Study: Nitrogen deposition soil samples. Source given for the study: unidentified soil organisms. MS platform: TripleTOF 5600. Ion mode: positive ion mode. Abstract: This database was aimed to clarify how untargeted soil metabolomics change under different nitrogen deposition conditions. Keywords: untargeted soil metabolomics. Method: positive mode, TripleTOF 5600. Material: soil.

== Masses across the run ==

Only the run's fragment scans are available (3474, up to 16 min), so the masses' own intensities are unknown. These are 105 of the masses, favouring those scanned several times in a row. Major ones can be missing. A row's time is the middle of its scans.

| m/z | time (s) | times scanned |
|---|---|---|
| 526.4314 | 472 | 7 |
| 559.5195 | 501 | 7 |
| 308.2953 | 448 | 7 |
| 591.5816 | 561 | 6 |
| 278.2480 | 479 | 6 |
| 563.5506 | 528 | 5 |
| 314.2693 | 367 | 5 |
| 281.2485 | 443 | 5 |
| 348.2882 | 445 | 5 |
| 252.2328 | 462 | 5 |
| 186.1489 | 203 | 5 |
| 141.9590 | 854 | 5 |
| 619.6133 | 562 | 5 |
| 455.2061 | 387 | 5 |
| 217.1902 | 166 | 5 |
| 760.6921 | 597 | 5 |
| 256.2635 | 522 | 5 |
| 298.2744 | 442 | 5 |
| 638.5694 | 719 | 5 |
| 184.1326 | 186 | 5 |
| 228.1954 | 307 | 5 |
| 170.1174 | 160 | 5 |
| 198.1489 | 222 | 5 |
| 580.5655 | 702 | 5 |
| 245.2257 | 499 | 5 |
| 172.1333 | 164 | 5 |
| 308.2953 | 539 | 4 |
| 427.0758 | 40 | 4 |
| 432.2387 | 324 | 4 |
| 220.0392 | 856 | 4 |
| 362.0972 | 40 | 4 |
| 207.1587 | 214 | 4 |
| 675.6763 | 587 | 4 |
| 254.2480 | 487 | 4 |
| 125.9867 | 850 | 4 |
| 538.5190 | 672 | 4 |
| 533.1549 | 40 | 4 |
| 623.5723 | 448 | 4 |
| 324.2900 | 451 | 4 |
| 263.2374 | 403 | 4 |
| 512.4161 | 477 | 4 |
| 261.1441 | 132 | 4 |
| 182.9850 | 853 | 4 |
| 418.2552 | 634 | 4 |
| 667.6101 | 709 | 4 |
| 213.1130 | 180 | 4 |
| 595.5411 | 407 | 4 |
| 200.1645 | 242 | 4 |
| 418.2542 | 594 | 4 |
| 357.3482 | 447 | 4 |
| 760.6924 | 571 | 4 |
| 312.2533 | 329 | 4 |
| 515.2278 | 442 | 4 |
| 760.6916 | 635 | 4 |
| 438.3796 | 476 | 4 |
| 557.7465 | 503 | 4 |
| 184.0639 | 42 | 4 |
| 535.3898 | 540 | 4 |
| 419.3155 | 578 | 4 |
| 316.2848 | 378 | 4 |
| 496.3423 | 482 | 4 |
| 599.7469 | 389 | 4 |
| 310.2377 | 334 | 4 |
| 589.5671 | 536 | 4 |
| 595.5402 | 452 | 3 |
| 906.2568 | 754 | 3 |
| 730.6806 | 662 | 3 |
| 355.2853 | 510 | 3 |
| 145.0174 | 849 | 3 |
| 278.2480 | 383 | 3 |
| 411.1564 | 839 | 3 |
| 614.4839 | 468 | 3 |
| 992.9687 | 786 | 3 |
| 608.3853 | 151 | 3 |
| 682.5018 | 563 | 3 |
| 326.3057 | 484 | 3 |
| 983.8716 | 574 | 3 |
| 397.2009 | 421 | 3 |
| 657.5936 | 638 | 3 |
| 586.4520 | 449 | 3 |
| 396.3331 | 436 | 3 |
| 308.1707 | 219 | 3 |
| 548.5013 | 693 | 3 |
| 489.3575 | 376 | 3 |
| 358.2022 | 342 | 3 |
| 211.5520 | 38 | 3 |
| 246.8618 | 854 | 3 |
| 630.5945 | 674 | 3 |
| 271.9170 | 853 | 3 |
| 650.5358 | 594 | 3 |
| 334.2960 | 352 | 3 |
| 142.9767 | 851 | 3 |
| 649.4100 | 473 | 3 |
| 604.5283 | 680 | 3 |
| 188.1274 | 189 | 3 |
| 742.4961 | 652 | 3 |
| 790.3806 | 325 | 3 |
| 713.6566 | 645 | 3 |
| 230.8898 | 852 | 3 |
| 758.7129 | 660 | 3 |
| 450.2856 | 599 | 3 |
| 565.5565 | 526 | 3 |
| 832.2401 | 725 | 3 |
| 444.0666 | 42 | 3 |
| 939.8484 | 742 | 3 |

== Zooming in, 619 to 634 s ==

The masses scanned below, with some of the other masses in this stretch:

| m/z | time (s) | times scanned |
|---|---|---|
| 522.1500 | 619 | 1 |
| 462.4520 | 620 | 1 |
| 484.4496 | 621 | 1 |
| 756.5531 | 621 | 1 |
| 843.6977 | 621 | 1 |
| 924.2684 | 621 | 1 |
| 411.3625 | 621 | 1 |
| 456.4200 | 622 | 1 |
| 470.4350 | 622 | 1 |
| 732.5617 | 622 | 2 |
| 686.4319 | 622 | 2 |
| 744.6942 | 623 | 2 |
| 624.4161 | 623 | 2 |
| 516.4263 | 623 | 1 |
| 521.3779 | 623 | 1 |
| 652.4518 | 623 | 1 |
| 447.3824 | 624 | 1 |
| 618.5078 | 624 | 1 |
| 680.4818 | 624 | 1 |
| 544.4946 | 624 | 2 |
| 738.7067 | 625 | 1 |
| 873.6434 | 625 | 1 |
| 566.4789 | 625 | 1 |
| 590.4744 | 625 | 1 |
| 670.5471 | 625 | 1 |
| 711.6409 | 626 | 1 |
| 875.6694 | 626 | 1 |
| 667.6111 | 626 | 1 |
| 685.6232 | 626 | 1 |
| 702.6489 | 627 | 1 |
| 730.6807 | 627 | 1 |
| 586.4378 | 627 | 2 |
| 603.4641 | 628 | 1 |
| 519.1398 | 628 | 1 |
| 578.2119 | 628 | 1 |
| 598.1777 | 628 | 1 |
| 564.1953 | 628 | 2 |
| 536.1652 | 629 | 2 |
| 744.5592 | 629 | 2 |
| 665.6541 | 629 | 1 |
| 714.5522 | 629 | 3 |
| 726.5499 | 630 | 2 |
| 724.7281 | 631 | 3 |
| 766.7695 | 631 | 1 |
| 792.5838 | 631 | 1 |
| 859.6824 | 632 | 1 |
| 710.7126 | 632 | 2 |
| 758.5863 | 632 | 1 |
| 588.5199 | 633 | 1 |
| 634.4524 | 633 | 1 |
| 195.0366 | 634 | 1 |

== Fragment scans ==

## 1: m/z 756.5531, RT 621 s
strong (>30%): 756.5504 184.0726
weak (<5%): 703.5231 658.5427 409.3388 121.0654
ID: Lipid: PC 34:3 (C42H78NO8P, [M+H]+).
Assigned peaks: 121.0654 C8H9O+; 184.0726 C5H15NO4P+; 658.5427 C41H72NO5+; 703.5231 C39H76O8P+ loss of C3H3N; 756.5504 C42H79NO8P+ precursor

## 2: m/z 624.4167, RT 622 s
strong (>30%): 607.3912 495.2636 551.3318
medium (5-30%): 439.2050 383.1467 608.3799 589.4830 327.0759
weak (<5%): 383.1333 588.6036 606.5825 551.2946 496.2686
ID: Best ion formula, uncertain: C38H59NO4P+. Confidence 0.64.
Chance of each structure for C38H55O4P [M+NH4]+: 15% CC(C)(C)c1ccc(OP(=O)(Oc2ccc(C(C)(C)C)cc2C(C)(C)C)Oc2ccc(C(C)(C)C)cc2C(C)(C)C)cc1 (in silico); 85% none of these
Assigned peaks: 327.0759 C18H16O4P+; 439.2050 C26H32O4P+ loss of C12H27N; 495.2636 C30H40O4P+ loss of C8H19N; 551.3318 C34H48O4P+ loss of C4H11N; 607.3912 C38H56O4P+ loss of NH3

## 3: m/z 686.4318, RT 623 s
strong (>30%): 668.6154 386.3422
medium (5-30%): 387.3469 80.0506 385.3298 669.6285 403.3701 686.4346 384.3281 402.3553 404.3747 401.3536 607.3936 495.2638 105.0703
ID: By mass alone: 105.0703 C8H9+, 80.0506 C5H6N+.

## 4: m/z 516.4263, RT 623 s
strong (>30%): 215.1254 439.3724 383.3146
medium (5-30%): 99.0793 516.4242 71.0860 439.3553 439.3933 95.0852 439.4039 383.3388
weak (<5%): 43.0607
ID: Best ion formula, uncertain: C29H58NO6+. Some main peaks are unassigned, so the spectrum may be mixed.

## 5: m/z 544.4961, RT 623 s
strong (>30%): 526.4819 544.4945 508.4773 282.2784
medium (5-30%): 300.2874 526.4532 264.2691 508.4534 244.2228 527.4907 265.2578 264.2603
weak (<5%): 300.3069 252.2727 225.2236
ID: A weak lead: Cer 32:0;O4, C32H65NO5, [M+H]+. Confidence 0.64.
Assigned peaks: 264.2691 C18H34N+; 282.2784 C18H36NO+; 300.2874 C18H38NO2+; 526.4819 C32H64NO4+ loss of H2O; 544.4945 C32H66NO5+ precursor

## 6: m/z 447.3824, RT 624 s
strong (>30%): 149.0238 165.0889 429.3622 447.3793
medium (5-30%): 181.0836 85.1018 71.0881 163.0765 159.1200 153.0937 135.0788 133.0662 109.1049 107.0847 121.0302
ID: The ion is C29H51O3+. A better scan would help confirm this.

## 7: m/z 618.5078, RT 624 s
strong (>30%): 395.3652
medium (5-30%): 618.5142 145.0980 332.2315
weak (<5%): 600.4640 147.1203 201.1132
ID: Best ion formula, uncertain: C38H68NO5+. A better scan would help confirm this. Confidence 0.79.
Assigned peaks: 395.3652 C29H47+; 618.5142 C38H68NO5+ precursor

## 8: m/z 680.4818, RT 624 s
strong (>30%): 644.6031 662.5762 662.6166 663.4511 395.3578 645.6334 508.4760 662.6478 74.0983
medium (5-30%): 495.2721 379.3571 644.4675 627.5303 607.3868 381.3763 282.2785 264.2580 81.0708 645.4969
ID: Best ion formula, uncertain: C42H67NO4P+. The call may need more than this one scan.

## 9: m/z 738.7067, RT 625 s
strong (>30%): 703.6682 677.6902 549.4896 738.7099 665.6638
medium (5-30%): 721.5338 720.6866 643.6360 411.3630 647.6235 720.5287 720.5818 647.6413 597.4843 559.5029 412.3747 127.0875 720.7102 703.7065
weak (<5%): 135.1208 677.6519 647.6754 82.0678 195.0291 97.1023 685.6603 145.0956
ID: Precursor loses H2O + NH3 to 703.6682. By mass alone: 127.0875 C6H11N2O+.

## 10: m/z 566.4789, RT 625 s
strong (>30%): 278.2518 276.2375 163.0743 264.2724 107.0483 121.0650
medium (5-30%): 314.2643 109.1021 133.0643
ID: Elutes with scan 5, and together they fit one molecule, C32H65NO5, as [M+H]+ there and [M+Na]+ here. That would make the ion C32H65NNaO5+.

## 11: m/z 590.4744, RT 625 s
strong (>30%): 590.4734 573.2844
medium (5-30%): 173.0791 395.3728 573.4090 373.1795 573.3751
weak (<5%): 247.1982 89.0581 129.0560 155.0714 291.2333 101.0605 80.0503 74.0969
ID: The ion is C34H65NNaO5+. Another ion of the same compound would help confirm this.

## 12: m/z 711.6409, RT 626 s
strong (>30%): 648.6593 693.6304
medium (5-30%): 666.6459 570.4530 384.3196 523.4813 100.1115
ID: Precursor loses H2O to 693.6304. By mass alone: 100.1115 C6H14N+.

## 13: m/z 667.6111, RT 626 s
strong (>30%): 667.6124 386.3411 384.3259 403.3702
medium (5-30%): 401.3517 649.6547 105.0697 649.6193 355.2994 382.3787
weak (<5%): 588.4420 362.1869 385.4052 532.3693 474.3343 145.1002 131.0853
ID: Ion C44H79N2O2+, likely [M+H]+ of C44H78N2O2; structure open. Confidence 0.71.
Chance of each structure for C44H78N2O2 [M+H]+: 11% CCCCCCCCC=CCCCCCCCC(=O)NCc1cccc(CNC(=O)CCCCCCCCCCCCCCCCC)c1 (in silico); 6% CCCCCCCCC=CCCCCCCCC(=O)NCc1ccc(CNC(=O)CCCCCCCCCCCCCCCCC)cc1 (in silico); 83% none of these
Assigned peaks: 105.0697 C8H9+; 355.2994 C25H39O+; 384.3259 C26H42NO+; 385.4052 C25H53O2+; 386.3411 C26H44NO+; 401.3517 C26H45N2O+; 403.3702 C26H47N2O+; 667.6124 C44H79N2O2+ precursor

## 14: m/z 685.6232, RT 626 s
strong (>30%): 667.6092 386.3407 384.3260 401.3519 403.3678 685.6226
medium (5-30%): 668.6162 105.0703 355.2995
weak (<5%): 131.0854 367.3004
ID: Best ion formula, uncertain: C44H81N2O3+. Confidence 0.59.
Chance of each structure for C44H80N2O3 [M+H]+: 19% CCCCCCCCCCCCCCCCCC(=O)NCc1cccc(CNC(=O)CCCCCCCCCCC(O)CCCCCC)c1; 81% none of these
Assigned peaks: 105.0703 C8H9+; 355.2995 C25H39O+; 384.3260 C26H42NO+; 386.3407 C26H44NO+; 401.3519 C26H45N2O+; 403.3678 C26H47N2O+; 667.6092 C44H79N2O2+ loss of H2O; 668.6162 C44H80N2O2+•; 685.6226 C44H81N2O3+ precursor

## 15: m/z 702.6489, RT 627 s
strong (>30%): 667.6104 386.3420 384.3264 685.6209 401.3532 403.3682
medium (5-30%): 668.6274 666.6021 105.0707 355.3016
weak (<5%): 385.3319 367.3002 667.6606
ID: Best ion formula, uncertain: C44H84N3O3+. Another ion of the same compound would help confirm this. Confidence 0.54.
Assigned peaks: 105.0707 C8H9+; 355.3016 C25H39O+; 384.3264 C26H42NO+; 386.3420 C26H44NO+; 401.3532 C26H45N2O+; 403.3682 C26H47N2O+; 666.6021 C44H78N2O2+•; 667.6104 C44H79N2O2+ loss of H2O + NH3; 685.6209 C44H81N2O3+ loss of NH3

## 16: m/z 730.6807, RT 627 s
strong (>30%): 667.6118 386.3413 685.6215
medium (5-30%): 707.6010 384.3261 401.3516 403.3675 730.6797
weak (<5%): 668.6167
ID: Precursor loses C2H7N to 685.6215. Ranked ion formulas (unconfirmed): C46H88N3O3+ 0.35.

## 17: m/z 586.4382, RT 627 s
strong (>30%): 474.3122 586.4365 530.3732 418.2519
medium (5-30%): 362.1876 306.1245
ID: Ion C36H61NO3P+, likely [M+H]+ of C36H60NO3P; structure open. Confidence 0.82.
Chance of each structure for C36H60NO3P [M+H]+: 11% CCCCN(CCCC)P(=O)(Oc1ccc(C(C)(C)C)cc1C(C)(C)C)Oc1ccc(C(C)(C)C)cc1C(C)(C)C (in silico); 3% CC(C)(C)c1cc(C(C)(C)C)c(OP(N)(=O)Oc2c(C(C)(C)C)cc(C(C)(C)C)cc2C(C)(C)C)c(C(C)(C)C)c1 (in silico); 86% none of these
Assigned peaks: 306.1245 C16H21NO3P+; 362.1876 C20H29NO3P+; 418.2519 C24H37NO3P+ loss of C12H24; 474.3122 C28H45NO3P+ loss of C8H16; 530.3732 C32H53NO3P+ loss of C4H8; 586.4365 C36H61NO3P+ precursor

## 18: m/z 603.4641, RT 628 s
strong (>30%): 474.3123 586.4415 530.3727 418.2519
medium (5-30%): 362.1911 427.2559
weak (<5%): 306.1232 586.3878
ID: Comes out with scan 17, and the two masses fit one molecule, C36H60NO3P, as [M+H]+ there and [M+NH4]+ here. So this ion is probably C36H64N2O3P+.
Assigned peaks: 306.1232 C16H21NO3P+; 418.2519 C24H37NO3P+ loss of C12H27N; 474.3123 C28H45NO3P+ loss of C8H19N; 530.3727 C32H53NO3P+ loss of C4H11N; 586.4415 C36H61NO3P+ loss of NH3

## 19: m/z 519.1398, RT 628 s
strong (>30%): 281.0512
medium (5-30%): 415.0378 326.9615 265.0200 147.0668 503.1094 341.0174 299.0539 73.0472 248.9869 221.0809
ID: Likely siloxane background ion. Confidence 0.95.

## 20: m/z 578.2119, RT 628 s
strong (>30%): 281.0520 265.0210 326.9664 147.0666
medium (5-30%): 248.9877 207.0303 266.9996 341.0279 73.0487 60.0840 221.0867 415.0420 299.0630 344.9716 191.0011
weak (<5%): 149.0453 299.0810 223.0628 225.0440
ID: Likely siloxane background ion. Confidence 0.95.

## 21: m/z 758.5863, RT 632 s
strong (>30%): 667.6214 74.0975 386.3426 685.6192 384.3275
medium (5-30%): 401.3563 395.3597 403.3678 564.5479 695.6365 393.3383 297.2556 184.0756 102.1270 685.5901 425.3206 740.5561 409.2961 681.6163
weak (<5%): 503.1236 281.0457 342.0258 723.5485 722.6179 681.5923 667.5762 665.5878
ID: By mass alone: 102.1270 C6H16N+, 74.0975 C4H12N+.

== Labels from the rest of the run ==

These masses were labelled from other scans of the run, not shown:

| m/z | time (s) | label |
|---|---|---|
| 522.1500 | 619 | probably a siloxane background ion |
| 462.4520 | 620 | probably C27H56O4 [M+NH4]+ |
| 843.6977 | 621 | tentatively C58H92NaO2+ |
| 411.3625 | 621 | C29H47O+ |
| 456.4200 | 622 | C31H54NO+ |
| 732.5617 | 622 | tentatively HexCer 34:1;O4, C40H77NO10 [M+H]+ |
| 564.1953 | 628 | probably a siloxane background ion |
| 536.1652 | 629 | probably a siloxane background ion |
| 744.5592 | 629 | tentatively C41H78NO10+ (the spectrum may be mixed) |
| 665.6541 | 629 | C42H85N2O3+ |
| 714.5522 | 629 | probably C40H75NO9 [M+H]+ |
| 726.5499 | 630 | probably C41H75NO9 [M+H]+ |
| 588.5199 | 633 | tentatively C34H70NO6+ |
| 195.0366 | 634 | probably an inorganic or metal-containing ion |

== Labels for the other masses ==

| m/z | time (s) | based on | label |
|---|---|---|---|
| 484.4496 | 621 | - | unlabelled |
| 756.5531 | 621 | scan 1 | PC 34:3, C42H78NO8P [M+H]+ |
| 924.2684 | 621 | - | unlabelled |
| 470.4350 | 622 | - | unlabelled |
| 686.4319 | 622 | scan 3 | unlabelled |
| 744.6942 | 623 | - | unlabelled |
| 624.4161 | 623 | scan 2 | tentatively C38H59NO4P+ |
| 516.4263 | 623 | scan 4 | tentatively C29H58NO6+ (the spectrum may be mixed) |
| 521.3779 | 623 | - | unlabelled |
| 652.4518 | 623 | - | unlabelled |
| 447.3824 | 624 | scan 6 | probably C29H51O3+ |
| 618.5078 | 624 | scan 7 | tentatively C38H68NO5+ |
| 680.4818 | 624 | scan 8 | tentatively C42H67NO4P+ |
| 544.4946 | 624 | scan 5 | tentatively Cer 32:0;O4, C32H65NO5 [M+H]+ |
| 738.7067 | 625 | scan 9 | unlabelled |
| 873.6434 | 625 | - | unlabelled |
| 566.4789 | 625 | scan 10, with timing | probably [M+Na]+ of the molecule that gives 544.4946 (tentatively Cer 32:0;O4) |
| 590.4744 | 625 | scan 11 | probably C34H65NNaO5+ |
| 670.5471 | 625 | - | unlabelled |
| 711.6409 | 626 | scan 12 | unlabelled |
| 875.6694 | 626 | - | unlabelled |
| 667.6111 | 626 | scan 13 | probably C44H78N2O2 [M+H]+ |
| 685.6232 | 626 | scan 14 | tentatively C44H81N2O3+ |
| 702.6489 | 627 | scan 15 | tentatively C44H84N3O3+ |
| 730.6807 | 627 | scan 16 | unlabelled |
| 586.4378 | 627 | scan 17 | probably C36H60NO3P [M+H]+ |
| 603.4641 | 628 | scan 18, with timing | probably [M+NH4]+ of the molecule that gives 586.4378 (C36H60NO3P) |
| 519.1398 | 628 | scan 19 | probably a siloxane background ion |
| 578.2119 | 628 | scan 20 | probably a siloxane background ion |
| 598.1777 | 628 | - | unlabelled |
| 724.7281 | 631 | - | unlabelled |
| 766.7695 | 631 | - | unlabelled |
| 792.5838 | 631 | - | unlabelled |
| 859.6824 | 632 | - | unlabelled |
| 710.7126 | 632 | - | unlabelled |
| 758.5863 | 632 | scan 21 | unlabelled |
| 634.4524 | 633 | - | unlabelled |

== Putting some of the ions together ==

- At 624 s, 2 masses probably come from one molecule, tentatively Cer 32:0;O4 (C32H65NO5): 544.4946 [M+H]+ and 566.4789 [M+Na]+.
- At 627 s, 2 masses probably come from one molecule, C36H60NO3P: 586.4378 [M+H]+ and 603.4641 [M+NH4]+.